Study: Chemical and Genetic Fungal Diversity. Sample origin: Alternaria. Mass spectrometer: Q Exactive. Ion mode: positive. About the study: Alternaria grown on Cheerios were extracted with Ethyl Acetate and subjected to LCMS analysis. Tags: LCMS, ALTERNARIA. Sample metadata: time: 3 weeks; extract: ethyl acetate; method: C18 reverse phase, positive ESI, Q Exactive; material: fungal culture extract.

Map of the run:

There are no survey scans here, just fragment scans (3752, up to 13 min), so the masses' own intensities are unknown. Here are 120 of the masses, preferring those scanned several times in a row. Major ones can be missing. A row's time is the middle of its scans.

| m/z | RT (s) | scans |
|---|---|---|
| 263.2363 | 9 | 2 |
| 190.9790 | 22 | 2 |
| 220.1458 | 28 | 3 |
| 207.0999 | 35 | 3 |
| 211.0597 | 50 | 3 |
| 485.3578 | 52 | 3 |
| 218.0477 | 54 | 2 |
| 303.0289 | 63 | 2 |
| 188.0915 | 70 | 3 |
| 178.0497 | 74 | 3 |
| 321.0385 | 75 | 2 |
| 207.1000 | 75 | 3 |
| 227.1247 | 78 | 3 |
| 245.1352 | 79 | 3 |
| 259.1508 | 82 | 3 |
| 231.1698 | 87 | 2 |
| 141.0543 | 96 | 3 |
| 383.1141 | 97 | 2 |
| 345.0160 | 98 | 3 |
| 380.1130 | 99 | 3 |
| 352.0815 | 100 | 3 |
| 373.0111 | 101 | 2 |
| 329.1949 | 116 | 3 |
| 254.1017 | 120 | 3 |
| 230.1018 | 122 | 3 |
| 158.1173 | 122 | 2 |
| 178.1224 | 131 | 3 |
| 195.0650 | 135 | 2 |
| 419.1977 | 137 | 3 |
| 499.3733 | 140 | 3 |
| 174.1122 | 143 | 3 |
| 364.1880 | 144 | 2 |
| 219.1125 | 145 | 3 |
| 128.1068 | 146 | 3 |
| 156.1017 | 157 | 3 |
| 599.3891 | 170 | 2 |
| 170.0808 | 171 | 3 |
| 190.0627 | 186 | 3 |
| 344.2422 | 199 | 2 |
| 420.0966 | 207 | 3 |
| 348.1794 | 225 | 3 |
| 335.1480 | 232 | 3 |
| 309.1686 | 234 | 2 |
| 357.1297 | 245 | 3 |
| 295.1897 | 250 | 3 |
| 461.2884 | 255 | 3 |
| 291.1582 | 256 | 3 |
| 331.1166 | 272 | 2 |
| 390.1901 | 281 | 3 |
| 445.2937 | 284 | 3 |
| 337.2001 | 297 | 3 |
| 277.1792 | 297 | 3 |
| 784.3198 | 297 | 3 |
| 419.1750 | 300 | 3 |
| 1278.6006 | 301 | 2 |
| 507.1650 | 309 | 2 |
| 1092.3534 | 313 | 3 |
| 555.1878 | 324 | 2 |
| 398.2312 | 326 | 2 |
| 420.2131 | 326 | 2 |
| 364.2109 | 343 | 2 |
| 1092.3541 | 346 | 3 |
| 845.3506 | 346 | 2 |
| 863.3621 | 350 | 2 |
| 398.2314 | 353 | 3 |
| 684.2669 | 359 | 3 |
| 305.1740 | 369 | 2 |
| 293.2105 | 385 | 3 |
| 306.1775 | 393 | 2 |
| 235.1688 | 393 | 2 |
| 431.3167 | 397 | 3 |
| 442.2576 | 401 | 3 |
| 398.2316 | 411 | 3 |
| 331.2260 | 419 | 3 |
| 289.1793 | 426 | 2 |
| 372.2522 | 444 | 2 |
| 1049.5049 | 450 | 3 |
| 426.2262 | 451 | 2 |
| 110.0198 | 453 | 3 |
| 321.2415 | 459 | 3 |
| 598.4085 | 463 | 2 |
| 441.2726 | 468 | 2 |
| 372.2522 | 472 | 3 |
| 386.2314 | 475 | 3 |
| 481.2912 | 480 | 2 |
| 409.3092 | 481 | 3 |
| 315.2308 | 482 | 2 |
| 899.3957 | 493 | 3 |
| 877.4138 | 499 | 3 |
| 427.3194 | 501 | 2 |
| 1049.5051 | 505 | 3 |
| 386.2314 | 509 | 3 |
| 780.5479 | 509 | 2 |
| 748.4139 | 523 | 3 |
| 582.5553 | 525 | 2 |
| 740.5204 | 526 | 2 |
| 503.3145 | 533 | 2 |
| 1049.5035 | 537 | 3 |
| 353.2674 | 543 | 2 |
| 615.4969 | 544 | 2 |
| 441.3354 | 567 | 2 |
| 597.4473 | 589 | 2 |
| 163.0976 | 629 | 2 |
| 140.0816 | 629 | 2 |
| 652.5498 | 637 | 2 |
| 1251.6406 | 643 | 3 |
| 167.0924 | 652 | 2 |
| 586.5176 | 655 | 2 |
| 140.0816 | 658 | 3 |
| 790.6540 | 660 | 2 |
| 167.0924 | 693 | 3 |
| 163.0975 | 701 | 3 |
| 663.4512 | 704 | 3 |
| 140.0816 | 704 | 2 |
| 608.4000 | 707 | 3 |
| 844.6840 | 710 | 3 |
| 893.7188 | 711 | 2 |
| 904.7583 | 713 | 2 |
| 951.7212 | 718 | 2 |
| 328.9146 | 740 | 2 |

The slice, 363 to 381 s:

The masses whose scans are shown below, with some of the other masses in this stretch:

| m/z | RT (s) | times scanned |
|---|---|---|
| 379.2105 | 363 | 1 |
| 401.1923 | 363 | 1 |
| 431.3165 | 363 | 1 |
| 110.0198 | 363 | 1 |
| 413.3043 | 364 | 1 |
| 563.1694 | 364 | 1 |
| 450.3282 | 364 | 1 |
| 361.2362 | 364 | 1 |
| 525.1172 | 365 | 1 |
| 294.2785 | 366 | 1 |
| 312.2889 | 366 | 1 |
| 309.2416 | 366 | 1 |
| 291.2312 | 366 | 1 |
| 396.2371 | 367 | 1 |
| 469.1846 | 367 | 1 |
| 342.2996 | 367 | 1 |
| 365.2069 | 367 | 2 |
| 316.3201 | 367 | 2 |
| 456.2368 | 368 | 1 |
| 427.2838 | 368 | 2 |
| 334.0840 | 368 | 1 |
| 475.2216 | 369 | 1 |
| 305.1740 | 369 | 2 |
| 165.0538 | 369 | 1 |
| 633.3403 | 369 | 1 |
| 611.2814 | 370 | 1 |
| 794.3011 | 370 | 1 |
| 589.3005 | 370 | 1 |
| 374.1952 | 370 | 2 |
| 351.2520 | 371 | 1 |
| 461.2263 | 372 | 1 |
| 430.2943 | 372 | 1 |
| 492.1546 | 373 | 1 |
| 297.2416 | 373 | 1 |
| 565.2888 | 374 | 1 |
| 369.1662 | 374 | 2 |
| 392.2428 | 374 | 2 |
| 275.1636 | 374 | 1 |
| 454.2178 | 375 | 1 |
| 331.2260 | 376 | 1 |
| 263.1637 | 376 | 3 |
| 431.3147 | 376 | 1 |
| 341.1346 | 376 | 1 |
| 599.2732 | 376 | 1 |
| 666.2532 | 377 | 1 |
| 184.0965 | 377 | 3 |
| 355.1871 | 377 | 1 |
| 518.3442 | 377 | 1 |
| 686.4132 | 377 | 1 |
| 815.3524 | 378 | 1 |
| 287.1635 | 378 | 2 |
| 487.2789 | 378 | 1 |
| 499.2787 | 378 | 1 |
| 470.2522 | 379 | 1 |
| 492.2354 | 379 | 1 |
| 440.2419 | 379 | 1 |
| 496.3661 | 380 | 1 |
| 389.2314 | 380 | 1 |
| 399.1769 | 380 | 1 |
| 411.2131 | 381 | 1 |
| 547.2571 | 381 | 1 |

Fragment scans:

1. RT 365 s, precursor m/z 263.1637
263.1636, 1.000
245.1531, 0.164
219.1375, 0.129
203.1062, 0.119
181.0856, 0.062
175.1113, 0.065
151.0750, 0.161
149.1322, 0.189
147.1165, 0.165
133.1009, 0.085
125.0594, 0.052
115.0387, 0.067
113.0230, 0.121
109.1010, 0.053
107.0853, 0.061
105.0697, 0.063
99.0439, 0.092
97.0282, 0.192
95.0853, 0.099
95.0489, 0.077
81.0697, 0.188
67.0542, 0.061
The ion is C16H23O3+. (p = 1.00).
Possible structures for C16H24O4 [M+H-H2O]+ (probability): CC1CCCC=CC2CC(O)CC2C(O)C=CC(=O)O1 (0.28) | something else (0.72)
Assigned peaks: m/z 67.0542 C5H7+ | m/z 81.0697 C6H9+ | m/z 95.0489 C6H7O+ | m/z 95.0853 C7H11+ | m/z 97.0282 C5H5O2+ | m/z 99.0439 C5H7O2+ | m/z 105.0697 C8H9+ | m/z 107.0853 C8H11+ | m/z 109.1010 C8H13+ | m/z 113.0230 C5H5O3+ | m/z 115.0387 C5H7O3+ | m/z 125.0594 C7H9O2+ | m/z 133.1009 C10H13+ | m/z 147.1165 C11H15+ | m/z 149.1322 C11H17+ | m/z 151.0750 C9H11O2+ | m/z 175.1113 C12H15O+ (C4H8O2 lost) | m/z 181.0856 C10H13O3+ (C6H10 lost) | m/z 203.1062 C13H15O2+ (C3H8O lost) | m/z 219.1375 C14H19O2+ (C2H4O lost) | m/z 245.1531 C16H21O2+ (H2O lost) | m/z 263.1636 precursor

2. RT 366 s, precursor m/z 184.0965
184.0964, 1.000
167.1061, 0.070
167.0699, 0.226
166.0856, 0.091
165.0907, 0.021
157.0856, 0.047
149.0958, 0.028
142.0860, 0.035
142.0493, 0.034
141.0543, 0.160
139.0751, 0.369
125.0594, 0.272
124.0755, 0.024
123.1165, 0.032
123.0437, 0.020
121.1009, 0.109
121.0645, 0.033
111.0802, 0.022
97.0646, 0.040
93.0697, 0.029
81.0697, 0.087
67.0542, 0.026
Likely formula C9H13NO3 ([M+H]+, ion C9H14NO3+). (p = 0.92).
Possible structures for C9H13NO3 [M+H]+ (probability): 3-Aipta, CC(=O)C1=C(O)C(C(C)C)NC1=O (0.20) | something else (0.80)
Assigned peaks: m/z 67.0542 C5H7+ | m/z 81.0697 C6H9+ | m/z 93.0697 C7H9+ (C2H5NO3 lost) | m/z 97.0646 C6H9O+ (C3H5NO2 lost) | m/z 111.0802 C7H11O+ (C2H3NO2 lost) | m/z 121.0645 C8H9O+ (CH5NO2 lost) | m/z 123.0437 C7H7O2+ (C2H7NO lost) | m/z 124.0755 C7H10NO+ (C2H4O2 lost) | m/z 125.0594 C7H9O2+ (C2H5NO lost) | m/z 139.0751 C8H11O2+ (CH3NO lost) | m/z 141.0543 C7H9O3+ (C2H5N lost) | m/z 142.0493 C6H8NO3+ (C3H6 lost) | m/z 142.0860 C7H12NO2+ (C2H2O lost) | m/z 157.0856 C8H13O3+ (HCN lost) | m/z 166.0856 C9H12NO2+ (H2O lost) | m/z 167.0699 C9H11O3+ (NH3 lost) | m/z 184.0964 precursor

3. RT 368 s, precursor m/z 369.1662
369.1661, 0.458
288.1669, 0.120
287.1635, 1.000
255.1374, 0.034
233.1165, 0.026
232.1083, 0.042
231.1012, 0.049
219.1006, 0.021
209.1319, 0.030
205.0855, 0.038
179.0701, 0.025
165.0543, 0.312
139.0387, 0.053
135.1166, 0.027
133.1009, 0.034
Likely formula C20H26O5 ([M+Na]+, ion C20H26NaO5+). (p = 0.81).
Possible structures for C20H26O5 [M+Na]+ (probability): COc1cc(C2C(C)C=CC3CCCCC32)oc(=O)c1COC(C)=O (in silico) (0.09) | CC=CC=CCCCCC=Cc1cc(OC)c(COC(C)=O)c(=O)o1 (in silico) (0.03) | something else (0.88)
Assigned peaks: m/z 139.0387 C7H7O3+ | m/z 165.0543 C9H9O3+ | m/z 231.1012 C14H15O3+ | m/z 287.1635 C18H23O3+ (C2H3NaO2 lost) | m/z 369.1661 precursor

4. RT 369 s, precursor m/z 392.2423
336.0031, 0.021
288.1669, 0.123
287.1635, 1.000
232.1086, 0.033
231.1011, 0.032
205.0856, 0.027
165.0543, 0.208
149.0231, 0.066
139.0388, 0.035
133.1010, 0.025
Likely formula C22H30O5 ([M+NH4]+, ion C22H34NO5+). (p = 0.95).
Assigned peaks: m/z 149.0231 C8H5O3+ | m/z 165.0543 C9H9O3+ | m/z 287.1635 C18H23O3+

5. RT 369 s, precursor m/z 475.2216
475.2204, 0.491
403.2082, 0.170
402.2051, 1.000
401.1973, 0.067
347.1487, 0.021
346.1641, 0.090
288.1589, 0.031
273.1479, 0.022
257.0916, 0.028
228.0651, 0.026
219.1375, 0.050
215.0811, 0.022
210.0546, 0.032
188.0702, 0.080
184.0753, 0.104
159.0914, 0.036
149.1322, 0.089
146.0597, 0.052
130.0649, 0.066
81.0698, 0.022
Likely formula C28H30N2O5 ([M+H]+, ion C28H31N2O5+). (p = 0.96).
Assigned peaks: m/z 130.0649 C9H8N+ | m/z 146.0597 C9H8NO+ | m/z 149.1322 C11H17+ | m/z 184.0753 C12H10NO+ | m/z 188.0702 C11H10NO2+ | m/z 219.1375 C14H19O2+ | m/z 346.1641 C19H24NO5+ | m/z 402.2051 C26H28NO3+ (C2H3NO2 lost) | m/z 475.2204 precursor

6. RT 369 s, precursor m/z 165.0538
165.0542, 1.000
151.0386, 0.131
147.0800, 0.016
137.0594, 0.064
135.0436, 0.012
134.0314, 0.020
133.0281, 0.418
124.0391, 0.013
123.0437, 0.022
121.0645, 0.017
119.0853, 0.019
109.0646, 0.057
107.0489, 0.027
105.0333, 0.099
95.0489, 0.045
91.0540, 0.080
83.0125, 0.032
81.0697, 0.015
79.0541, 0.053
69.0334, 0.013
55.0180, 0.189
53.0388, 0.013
The ion is C9H9O3+. May be an in-source fragment. (p = 1.00).
Assigned peaks: m/z 55.0180 C3H3O+ | m/z 79.0541 C6H7+ (C3H2O3 lost) | m/z 83.0125 C4H3O2+ (C5H6O lost) | m/z 91.0540 C7H7+ (C2H2O3 lost) | m/z 95.0489 C6H7O+ (C3H2O2 lost) | m/z 105.0333 C7H5O+ (C2H4O2 lost) | m/z 107.0489 C7H7O+ (C2H2O2 lost) | m/z 109.0646 C7H9O+ (C2O2 lost) | m/z 121.0645 C8H9O+ (CO2 lost) | m/z 123.0437 C7H7O2+ (C2H2O lost) | m/z 133.0281 C8H5O2+ (CH4O lost) | m/z 137.0594 C8H9O2+ (CO lost) | m/z 151.0386 C8H7O3+ (CH2 lost) | m/z 165.0542 precursor

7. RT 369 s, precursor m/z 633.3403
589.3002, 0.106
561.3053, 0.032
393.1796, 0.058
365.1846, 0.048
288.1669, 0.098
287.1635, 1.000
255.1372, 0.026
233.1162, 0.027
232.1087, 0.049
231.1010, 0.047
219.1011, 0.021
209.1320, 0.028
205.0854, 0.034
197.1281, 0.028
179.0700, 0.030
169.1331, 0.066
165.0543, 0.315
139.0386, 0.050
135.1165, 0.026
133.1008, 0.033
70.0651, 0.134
Small ions: 169.1331 C9H17N2O+, 139.0386 C7H7O3+, 70.0651 C4H8N+.

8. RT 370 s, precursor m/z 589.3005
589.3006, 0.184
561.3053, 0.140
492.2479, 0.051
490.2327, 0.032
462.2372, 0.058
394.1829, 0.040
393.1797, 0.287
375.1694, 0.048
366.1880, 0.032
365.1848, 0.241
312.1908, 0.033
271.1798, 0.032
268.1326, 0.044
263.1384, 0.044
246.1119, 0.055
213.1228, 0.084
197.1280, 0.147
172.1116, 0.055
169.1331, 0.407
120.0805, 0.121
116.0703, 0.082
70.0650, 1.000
Likely formula C33H40N4O6 ([M+H]+, ion C33H41N4O6+). (p = 1.00). Likely class: Peptidomimetics.
Possible structures for C33H40N4O6 [M+H]+ (probability): CC(C)C1NC(=O)C2CCCN2C(=O)C(Cc2ccccc2)NC(=O)C(Cc2ccccc2)OC(=O)C2CCCN2C1=O (in silico) (0.21) | something else (0.79)
Assigned peaks: m/z 70.0650 C4H8N+ | m/z 116.0703 C5H10NO2+ | m/z 120.0805 C8H10N+ | m/z 169.1331 C9H17N2O+ | m/z 172.1116 C12H14N+ | m/z 197.1280 C10H17N2O2+ | m/z 213.1228 C10H17N2O3+ | m/z 246.1119 C14H16NO3+ | m/z 263.1384 C14H19N2O3+ | m/z 268.1326 C17H18NO2+ | m/z 365.1848 C22H25N2O3+ | m/z 375.1694 C23H23N2O3+ | m/z 393.1797 C23H25N2O4+ | m/z 462.2372 C27H32N3O4+ | m/z 492.2479 C28H34N3O5+ (C5H7NO lost) | m/z 561.3053 C32H41N4O5+ (CO lost) | m/z 589.3006 precursor

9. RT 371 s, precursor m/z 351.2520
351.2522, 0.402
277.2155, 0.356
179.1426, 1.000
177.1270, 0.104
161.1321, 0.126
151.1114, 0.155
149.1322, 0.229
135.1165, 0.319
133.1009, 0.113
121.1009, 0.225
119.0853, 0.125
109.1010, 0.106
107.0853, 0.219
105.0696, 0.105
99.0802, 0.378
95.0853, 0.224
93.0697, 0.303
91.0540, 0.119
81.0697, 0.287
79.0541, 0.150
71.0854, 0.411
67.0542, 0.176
The ion is C21H35O4+. (p = 1.00).
Assigned peaks: m/z 67.0542 C5H7+ | m/z 71.0854 C5H11+ | m/z 79.0541 C6H7+ | m/z 81.0697 C6H9+ | m/z 91.0540 C7H7+ | m/z 93.0697 C7H9+ | m/z 95.0853 C7H11+ | m/z 99.0802 C6H11O+ | m/z 105.0696 C8H9+ | m/z 107.0853 C8H11+ | m/z 109.1010 C8H13+ | m/z 119.0853 C9H11+ | m/z 121.1009 C9H13+ | m/z 133.1009 C10H13+ | m/z 135.1165 C10H15+ | m/z 149.1322 C11H17+ | m/z 151.1114 C10H15O+ | m/z 161.1321 C12H17+ | m/z 177.1270 C12H17O+ | m/z 179.1426 C12H19O+ | m/z 277.2155 C18H29O2+ (C3H6O2 lost) | m/z 351.2522 precursor

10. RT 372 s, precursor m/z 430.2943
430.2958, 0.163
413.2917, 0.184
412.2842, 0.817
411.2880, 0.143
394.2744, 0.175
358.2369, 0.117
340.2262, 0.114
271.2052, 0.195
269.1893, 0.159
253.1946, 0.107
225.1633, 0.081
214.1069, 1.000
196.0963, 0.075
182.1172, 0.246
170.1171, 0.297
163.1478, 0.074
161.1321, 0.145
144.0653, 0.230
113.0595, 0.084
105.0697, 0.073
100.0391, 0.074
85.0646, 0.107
Level 3: C26H39NO4 | [M+H]+ | CCC(C)c1c(O)c(C(=O)C2C3C(C)CC(C)CC3C=CC2C2(C)OC2C)c(O)n1C or isomer.
Assigned peaks: m/z 105.0697 C8H9+ | m/z 161.1321 C12H17+ | m/z 163.1478 C12H19+ | m/z 170.1171 C9H16NO2+ | m/z 182.1172 C10H16NO2+ | m/z 196.0963 C10H14NO3+ | m/z 214.1069 C10H16NO4+ | m/z 225.1633 C17H21+ | m/z 340.2262 C22H30NO2+ (C4H10O2 lost) | m/z 358.2369 C22H32NO3+ (C4H8O lost) | m/z 394.2744 C26H36NO2+ (2 H2O lost) | m/z 412.2842 C26H38NO3+ (H2O lost) | m/z 430.2958 precursor

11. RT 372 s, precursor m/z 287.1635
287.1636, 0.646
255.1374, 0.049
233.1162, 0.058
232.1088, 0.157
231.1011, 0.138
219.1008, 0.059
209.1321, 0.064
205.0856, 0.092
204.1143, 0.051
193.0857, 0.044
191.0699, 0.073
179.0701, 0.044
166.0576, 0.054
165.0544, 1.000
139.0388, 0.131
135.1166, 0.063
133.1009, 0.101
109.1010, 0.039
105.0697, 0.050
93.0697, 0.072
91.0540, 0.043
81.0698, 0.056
The ion is C18H23O3+. May be an in-source fragment. (p = 0.99).
Assigned peaks: m/z 81.0698 C6H9+ | m/z 91.0540 C7H7+ | m/z 93.0697 C7H9+ | m/z 105.0697 C8H9+ | m/z 133.1009 C10H13+ | m/z 135.1166 C10H15+ | m/z 139.0388 C7H7O3+ | m/z 165.0544 C9H9O3+ | m/z 179.0701 C10H11O3+ | m/z 191.0699 C11H11O3+ (C7H12 lost) | m/z 193.0857 C11H13O3+ (C7H10 lost) | m/z 205.0856 C12H13O3+ (C6H10 lost) | m/z 209.1321 C16H17+ (C2H6O3 lost) | m/z 219.1008 C13H15O3+ (C5H8 lost) | m/z 231.1011 C14H15O3+ (C4H8 lost) | m/z 232.1088 C14H16O3+• | m/z 233.1162 C14H17O3+ (C4H6 lost) | m/z 255.1374 C17H19O2+ (CH4O lost) | m/z 287.1636 precursor

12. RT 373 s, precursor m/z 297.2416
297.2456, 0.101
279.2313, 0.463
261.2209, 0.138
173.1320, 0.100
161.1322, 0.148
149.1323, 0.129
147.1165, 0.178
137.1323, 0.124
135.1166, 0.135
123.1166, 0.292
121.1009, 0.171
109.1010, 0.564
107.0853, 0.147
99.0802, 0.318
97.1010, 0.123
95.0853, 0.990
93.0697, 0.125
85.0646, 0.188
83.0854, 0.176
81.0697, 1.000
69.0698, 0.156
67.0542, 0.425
The ion is C18H33O3+. (p = 1.00).
Assigned peaks: m/z 67.0542 C5H7+ | m/z 69.0698 C5H9+ | m/z 81.0697 C6H9+ | m/z 83.0854 C6H11+ | m/z 85.0646 C5H9O+ | m/z 93.0697 C7H9+ | m/z 95.0853 C7H11+ | m/z 97.1010 C7H13+ | m/z 99.0802 C6H11O+ | m/z 107.0853 C8H11+ | m/z 109.1010 C8H13+ | m/z 121.1009 C9H13+ | m/z 123.1166 C9H15+ | m/z 135.1166 C10H15+ | m/z 137.1323 C10H17+ | m/z 147.1165 C11H15+ | m/z 149.1323 C11H17+ | m/z 161.1322 C12H17+ | m/z 261.2209 C18H29O+ (2 H2O lost) | m/z 279.2313 C18H31O2+ (H2O lost)

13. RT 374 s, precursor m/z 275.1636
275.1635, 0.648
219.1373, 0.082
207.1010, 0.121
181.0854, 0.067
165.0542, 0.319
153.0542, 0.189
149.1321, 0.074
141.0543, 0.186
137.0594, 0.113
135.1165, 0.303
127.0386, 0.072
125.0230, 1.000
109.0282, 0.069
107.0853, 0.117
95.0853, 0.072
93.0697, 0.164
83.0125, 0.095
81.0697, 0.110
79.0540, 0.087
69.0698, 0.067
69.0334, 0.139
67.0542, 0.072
The ion is C17H23O3+. (p = 1.00).
Assigned peaks: m/z 67.0542 C5H7+ | m/z 69.0334 C4H5O+ | m/z 69.0698 C5H9+ | m/z 79.0540 C6H7+ | m/z 81.0697 C6H9+ | m/z 83.0125 C4H3O2+ | m/z 93.0697 C7H9+ | m/z 95.0853 C7H11+ | m/z 107.0853 C8H11+ | m/z 109.0282 C6H5O2+ | m/z 125.0230 C6H5O3+ | m/z 127.0386 C6H7O3+ | m/z 135.1165 C10H15+ | m/z 137.0594 C8H9O2+ | m/z 141.0543 C7H9O3+ | m/z 149.1321 C11H17+ | m/z 153.0542 C8H9O3+ | m/z 165.0542 C9H9O3+ | m/z 181.0854 C10H13O3+ (C7H10 lost) | m/z 207.1010 C12H15O3+ (C5H8 lost) | m/z 219.1373 C14H19O2+ (C3H4O lost) | m/z 275.1635 precursor

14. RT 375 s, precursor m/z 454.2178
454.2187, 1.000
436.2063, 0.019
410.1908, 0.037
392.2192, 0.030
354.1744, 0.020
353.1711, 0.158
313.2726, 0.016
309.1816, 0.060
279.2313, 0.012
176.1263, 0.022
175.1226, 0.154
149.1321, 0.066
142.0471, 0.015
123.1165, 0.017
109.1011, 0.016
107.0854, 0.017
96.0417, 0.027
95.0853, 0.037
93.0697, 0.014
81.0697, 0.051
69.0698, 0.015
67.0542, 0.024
Likely formula C24H33NO6 ([M+Na]+, ion C24H33NNaO6+). (p = 0.93).
Assigned peaks: m/z 67.0542 C5H7+ | m/z 69.0698 C5H9+ | m/z 81.0697 C6H9+ | m/z 93.0697 C7H9+ | m/z 95.0853 C7H11+ | m/z 96.0417 C3H7NNaO+ | m/z 107.0854 C8H11+ | m/z 109.1011 C8H13+ | m/z 123.1165 C9H15+ | m/z 142.0471 C4H9NNaO3+ | m/z 149.1321 C11H17+ | m/z 279.2313 C18H31O2+ | m/z 309.1816 C19H26NaO2+ | m/z 353.1711 C20H26NaO4+ | m/z 392.2192 C23H31NNaO3+ (CH2O3 lost) | m/z 454.2187 precursor

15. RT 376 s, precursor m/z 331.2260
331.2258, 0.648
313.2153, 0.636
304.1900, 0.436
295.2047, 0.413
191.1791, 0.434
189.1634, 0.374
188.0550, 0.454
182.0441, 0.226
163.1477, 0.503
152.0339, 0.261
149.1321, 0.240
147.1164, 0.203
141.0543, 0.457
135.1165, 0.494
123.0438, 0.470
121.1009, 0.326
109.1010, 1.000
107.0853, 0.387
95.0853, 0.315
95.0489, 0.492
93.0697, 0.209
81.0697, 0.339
The ion is C21H31O3+. (p = 1.00). Likely class: Prenol lipids.
Assigned peaks: m/z 81.0697 C6H9+ | m/z 93.0697 C7H9+ | m/z 95.0489 C6H7O+ | m/z 95.0853 C7H11+ | m/z 107.0853 C8H11+ | m/z 109.1010 C8H13+ | m/z 121.1009 C9H13+ | m/z 123.0438 C7H7O2+ | m/z 135.1165 C10H15+ | m/z 141.0543 C7H9O3+ | m/z 147.1164 C11H15+ | m/z 149.1321 C11H17+ | m/z 163.1477 C12H19+ | m/z 189.1634 C14H21+ | m/z 191.1791 C14H23+ | m/z 295.2047 C21H27O+ (2 H2O lost) | m/z 313.2153 C21H29O2+ (H2O lost) | m/z 331.2258 precursor

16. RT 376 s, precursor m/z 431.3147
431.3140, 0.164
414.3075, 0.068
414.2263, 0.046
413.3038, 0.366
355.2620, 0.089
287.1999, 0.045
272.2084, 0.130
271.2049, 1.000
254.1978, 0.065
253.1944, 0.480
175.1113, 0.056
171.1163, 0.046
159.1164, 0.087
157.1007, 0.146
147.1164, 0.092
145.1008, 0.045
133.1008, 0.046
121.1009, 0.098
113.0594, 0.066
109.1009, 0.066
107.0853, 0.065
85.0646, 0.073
The ion is C27H43O4+. (p = 1.00). Likely class: Steroids and steroid derivatives.
Assigned peaks: m/z 85.0646 C5H9O+ | m/z 107.0853 C8H11+ | m/z 109.1009 C8H13+ | m/z 113.0594 C6H9O2+ | m/z 121.1009 C9H13+ | m/z 133.1008 C10H13+ | m/z 145.1008 C11H13+ | m/z 147.1164 C11H15+ | m/z 157.1007 C12H13+ | m/z 159.1164 C12H15+ | m/z 171.1163 C13H15+ | m/z 175.1113 C12H15O+ | m/z 253.1944 C19H25+ | m/z 271.2049 C19H27O+ | m/z 287.1999 C19H27O2+ | m/z 355.2620 C24H35O2+ (C3H8O2 lost) | m/z 413.3038 C27H41O3+ (H2O lost) | m/z 431.3140 precursor

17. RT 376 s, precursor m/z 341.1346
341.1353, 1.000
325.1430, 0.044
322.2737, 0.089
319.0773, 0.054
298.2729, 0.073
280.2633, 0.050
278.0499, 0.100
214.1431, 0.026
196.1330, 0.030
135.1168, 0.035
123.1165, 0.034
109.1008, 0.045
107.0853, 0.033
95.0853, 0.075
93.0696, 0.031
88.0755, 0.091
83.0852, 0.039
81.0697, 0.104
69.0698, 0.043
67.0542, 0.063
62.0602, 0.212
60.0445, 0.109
Best ion formula, uncertain: C18H22NaO5+. This scan alone may not settle the call.

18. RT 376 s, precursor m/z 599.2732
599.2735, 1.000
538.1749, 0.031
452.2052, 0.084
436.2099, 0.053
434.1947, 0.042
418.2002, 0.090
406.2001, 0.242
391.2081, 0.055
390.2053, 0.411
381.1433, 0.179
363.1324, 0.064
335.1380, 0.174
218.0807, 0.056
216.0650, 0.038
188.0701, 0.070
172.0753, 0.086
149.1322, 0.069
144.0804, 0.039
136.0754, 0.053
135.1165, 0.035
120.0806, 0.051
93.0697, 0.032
Small ions: 149.1322 C11H17+, 144.0804 C10H10N+, 136.0754 C8H10NO+, 135.1165 C10H15+, 120.0806 C8H10N+, 93.0697 C7H9+. Ranked ion formulas (unconfirmed): C35H39N2O7+ 0.42; C27H43N4O9S+ 0.24.

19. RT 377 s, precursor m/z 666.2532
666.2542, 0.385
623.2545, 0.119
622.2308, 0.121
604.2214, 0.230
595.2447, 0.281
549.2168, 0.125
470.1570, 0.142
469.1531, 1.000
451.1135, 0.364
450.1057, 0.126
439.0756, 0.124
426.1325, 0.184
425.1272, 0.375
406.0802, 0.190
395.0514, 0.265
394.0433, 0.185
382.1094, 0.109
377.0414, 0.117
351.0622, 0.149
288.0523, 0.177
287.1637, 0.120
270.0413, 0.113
Best ion formula, uncertain: C35H40NO12+. This ion alone may not settle the call.

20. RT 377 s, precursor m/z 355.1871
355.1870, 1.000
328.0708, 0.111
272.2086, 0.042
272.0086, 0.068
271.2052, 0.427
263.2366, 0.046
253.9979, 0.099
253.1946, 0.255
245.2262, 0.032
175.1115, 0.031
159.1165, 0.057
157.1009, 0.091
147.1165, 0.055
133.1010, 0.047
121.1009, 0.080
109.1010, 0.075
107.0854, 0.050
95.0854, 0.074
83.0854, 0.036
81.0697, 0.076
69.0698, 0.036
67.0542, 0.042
Likely formula C20H28O4 ([M+Na]+, ion C20H28NaO4+). (p = 0.93).
Assigned peaks: m/z 67.0542 C5H7+ | m/z 69.0698 C5H9+ | m/z 81.0697 C6H9+ | m/z 83.0854 C6H11+ | m/z 95.0854 C7H11+ | m/z 107.0854 C8H11+ | m/z 109.1010 C8H13+ | m/z 121.1009 C9H13+ | m/z 133.1010 C10H13+ | m/z 147.1165 C11H15+ | m/z 157.1009 C12H13+ | m/z 159.1165 C12H15+ | m/z 175.1115 C12H15O+ | m/z 253.1946 C19H25+ | m/z 271.2052 C19H27O+ (CHNaO3 lost) | m/z 355.1870 precursor

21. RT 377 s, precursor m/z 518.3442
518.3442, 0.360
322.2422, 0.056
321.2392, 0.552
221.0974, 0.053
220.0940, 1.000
Best ion formula, uncertain: C28H49NNaO6+. (p = 0.63).
Assigned peaks: m/z 220.0940 C10H15NNaO3+ | m/z 321.2392 C18H34NaO3+ | m/z 518.3442 precursor

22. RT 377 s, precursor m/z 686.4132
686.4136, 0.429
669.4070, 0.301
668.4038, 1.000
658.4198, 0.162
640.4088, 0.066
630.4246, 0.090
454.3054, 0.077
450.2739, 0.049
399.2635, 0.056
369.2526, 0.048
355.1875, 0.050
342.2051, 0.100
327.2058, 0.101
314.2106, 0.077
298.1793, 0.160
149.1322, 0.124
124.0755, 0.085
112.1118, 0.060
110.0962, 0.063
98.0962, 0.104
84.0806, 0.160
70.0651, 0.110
Precursor loses H2O to 668.4038, CO to 658.4198. Small ions: 149.1322 C11H17+, 124.0755 C7H10NO+, 112.1118 C7H14N+, 110.0962 C7H12N+, 98.0962 C6H12N+, 84.0806 C5H10N+, 70.0651 C4H8N+. Often a marker: 84.0806 (lysine or pipecolate immonium); isomers are possible.

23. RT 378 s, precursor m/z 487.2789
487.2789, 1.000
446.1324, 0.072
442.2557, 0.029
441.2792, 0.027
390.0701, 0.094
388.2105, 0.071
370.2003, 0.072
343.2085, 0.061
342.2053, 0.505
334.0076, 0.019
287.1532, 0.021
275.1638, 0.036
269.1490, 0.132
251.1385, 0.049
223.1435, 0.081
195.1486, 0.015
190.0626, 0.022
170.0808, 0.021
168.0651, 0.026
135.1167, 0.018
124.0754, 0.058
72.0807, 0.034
Best ion formula, uncertain: C27H39N2O6+. This ion alone may not settle the call. (p = 0.52).
Assigned peaks: m/z 72.0807 C4H10N+ | m/z 124.0754 C7H10NO+ | m/z 168.0651 C8H10NO3+ | m/z 170.0808 C8H12NO3+ | m/z 223.1435 C12H19N2O2+ | m/z 251.1385 C13H19N2O3+ | m/z 269.1490 C13H21N2O4+ | m/z 275.1638 C17H23O3+ | m/z 342.2053 C21H28NO3+ | m/z 370.2003 C22H28NO4+ | m/z 388.2105 C22H30NO5+ (C5H9NO lost) | m/z 487.2789 precursor

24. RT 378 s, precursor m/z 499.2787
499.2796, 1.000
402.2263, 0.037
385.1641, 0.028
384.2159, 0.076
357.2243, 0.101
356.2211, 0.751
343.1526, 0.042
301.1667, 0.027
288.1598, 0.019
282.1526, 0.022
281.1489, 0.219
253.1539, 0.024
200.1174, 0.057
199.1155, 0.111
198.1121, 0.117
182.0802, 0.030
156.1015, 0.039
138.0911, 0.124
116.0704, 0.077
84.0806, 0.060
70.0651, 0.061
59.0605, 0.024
Likely formula C28H38N2O6 ([M+H]+, ion C28H39N2O6+). (p = 0.94).
Assigned peaks: m/z 70.0651 C4H8N+ | m/z 84.0806 C5H10N+ | m/z 116.0704 C5H10NO2+ | m/z 138.0911 C8H12NO+ | m/z 156.1015 C8H14NO2+ | m/z 198.1121 C10H16NO3+ | m/z 281.1489 C14H21N2O4+ | m/z 343.1526 C20H23O5+ | m/z 356.2211 C22H30NO3+ | m/z 384.2159 C23H30NO4+ | m/z 402.2263 C23H32NO5+ (C5H7NO lost) | m/z 499.2796 precursor

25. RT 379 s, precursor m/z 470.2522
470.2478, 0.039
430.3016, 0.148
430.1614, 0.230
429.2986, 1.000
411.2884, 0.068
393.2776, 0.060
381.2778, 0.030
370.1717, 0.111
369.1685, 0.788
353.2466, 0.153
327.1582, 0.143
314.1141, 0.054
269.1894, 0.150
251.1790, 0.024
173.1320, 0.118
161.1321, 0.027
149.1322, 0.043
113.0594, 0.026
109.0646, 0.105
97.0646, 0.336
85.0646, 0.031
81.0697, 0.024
The ion is C27H36NO6+. This scan alone may not settle the call. (p = 0.93).
Assigned peaks: m/z 97.0646 C6H9O+ | m/z 109.0646 C7H9O+ | m/z 149.1322 C11H17+ | m/z 173.1320 C13H17+ | m/z 269.1894 C19H25O+ | m/z 327.1582 C20H23O4+ | m/z 353.2466 C24H33O2+ | m/z 369.1685 C22H25O5+ | m/z 470.2478 precursor

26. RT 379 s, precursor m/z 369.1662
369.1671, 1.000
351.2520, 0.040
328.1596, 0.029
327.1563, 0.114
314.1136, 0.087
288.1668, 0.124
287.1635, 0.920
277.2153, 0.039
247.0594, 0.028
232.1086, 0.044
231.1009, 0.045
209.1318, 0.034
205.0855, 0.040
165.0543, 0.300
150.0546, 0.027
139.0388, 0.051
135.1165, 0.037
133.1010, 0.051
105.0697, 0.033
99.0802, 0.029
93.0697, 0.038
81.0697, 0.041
Likely formula C20H26O5 ([M+Na]+, ion C20H26NaO5+). (p = 0.78).
Possible structures for C20H26O5 [M+Na]+ (probability): COc1cc(C2C(C)C=CC3CCCCC32)oc(=O)c1COC(C)=O (in silico) (0.09) | CC=CC=CCCCCC=Cc1cc(OC)c(COC(C)=O)c(=O)o1 (in silico) (0.03) | something else (0.88)
Assigned peaks: m/z 81.0697 C6H9+ | m/z 93.0697 C7H9+ | m/z 133.1010 C10H13+ | m/z 135.1165 C10H15+ | m/z 139.0388 C7H7O3+ | m/z 165.0543 C9H9O3+ | m/z 205.0855 C12H13O3+ | m/z 231.1009 C14H15O3+ | m/z 287.1635 C18H23O3+ (C2H3NaO2 lost) | m/z 327.1563 C18H24NaO4+ (C2H2O lost) | m/z 369.1671 precursor

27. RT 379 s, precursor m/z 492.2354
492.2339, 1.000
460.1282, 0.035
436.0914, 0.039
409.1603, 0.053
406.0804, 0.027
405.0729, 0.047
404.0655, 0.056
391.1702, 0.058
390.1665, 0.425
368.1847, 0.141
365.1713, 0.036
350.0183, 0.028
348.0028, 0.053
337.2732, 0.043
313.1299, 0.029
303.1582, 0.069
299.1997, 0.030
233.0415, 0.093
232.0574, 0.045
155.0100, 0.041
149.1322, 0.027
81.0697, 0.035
Small ions: 149.1322 C11H17+, 81.0697 C6H9+.

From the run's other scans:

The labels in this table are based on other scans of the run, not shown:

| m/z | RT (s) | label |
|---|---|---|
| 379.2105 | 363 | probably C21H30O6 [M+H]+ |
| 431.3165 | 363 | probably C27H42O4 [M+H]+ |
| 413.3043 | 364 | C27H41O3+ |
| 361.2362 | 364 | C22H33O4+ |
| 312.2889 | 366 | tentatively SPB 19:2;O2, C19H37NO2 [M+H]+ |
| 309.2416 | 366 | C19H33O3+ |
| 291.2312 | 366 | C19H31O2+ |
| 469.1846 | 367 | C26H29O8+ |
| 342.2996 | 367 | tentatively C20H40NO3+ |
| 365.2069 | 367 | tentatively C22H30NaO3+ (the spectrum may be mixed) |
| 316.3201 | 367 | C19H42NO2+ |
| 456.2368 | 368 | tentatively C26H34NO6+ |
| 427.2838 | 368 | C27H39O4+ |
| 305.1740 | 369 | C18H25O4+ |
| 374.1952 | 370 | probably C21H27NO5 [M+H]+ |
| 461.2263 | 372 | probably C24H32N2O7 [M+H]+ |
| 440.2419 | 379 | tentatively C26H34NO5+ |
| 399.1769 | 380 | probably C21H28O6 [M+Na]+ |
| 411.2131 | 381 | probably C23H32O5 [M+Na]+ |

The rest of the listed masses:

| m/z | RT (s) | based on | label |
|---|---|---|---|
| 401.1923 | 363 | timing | probably [M+Na]+ of the molecule that gives 379.2105 (C21H30O6) |
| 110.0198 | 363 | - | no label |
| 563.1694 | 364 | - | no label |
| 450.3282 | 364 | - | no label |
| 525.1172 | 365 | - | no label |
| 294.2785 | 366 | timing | probably [M+H-H2O]+ of the molecule that gives 312.2889 (tentatively SPB 19:2;O2) |
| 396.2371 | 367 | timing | probably [M+NH4]+ of the molecule that gives 379.2105 (C21H30O6) |
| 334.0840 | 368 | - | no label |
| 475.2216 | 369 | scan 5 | probably C28H30N2O5 [M+H]+ |
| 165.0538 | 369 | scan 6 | C9H9O3+ |
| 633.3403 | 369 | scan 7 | no label |
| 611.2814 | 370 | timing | probably [M+Na]+ of the molecule that gives 589.3005 (C33H40N4O6) |
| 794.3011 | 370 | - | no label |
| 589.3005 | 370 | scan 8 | probably C33H40N4O6 [M+H]+ |
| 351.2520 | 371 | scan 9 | C21H35O4+ |
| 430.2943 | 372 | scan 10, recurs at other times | tentatively CCC(C)c1c(O)c(C(=O)C2C3C(C)CC(C)CC3C=CC2C2(C)OC2C)c(O)n1C or an isomer, C26H39NO4 [M+H]+ (perhaps background, or a peak's tail) |
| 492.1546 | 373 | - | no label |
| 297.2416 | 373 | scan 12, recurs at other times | C18H33O3+ (perhaps background, or a peak's tail) |
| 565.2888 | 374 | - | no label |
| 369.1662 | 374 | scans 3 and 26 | probably C20H26O5 [M+Na]+ |
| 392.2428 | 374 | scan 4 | probably C22H30O5 [M+NH4]+ |
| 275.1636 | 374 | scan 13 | C17H23O3+ |
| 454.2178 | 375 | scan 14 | probably C24H33NO6 [M+Na]+ |
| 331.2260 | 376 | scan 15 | C21H31O3+ |
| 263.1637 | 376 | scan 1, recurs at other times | C16H23O3+ (perhaps background, or a peak's tail) |
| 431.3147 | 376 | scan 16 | C27H43O4+ |
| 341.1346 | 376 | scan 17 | tentatively C18H22NaO5+ |
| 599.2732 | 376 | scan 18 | no label |
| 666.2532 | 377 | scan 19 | tentatively C35H40NO12+ |
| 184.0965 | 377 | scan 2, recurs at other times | probably C9H13NO3 [M+H]+ (perhaps background, or a peak's tail) |
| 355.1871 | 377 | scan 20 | probably C20H28O4 [M+Na]+ |
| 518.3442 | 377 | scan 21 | tentatively C28H49NNaO6+ |
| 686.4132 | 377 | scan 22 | no label |
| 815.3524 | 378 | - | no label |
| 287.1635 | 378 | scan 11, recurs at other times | C18H23O3+ (perhaps background, or a peak's tail) |
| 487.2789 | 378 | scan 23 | tentatively C27H39N2O6+ |
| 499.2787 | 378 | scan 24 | probably C28H38N2O6 [M+H]+ |
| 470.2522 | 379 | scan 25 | probably C27H36NO6+ |
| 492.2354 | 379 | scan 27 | no label |
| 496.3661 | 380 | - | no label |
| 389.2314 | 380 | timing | probably [M+H]+ of the molecule that gives 411.2131 (C23H32O5) |
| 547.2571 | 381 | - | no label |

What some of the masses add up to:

- At 363 s, 3 masses probably come from one molecule, C21H30O6: 379.2105 [M+H]+, 401.1923 [M+Na]+ and 396.2371 [M+NH4]+.
- At 366 s, 2 masses probably come from one molecule, tentatively SPB 19:2;O2 (C19H37NO2): 312.2889 [M+H]+ and 294.2785 [M+H-H2O]+.
- At 370 s, 2 masses probably come from one molecule, C33H40N4O6: 589.3005 [M+H]+ and 611.2814 [M+Na]+.
- At 381 s, 2 masses probably come from one molecule, C23H32O5: 411.2131 [M+Na]+ and 389.2314 [M+H]+.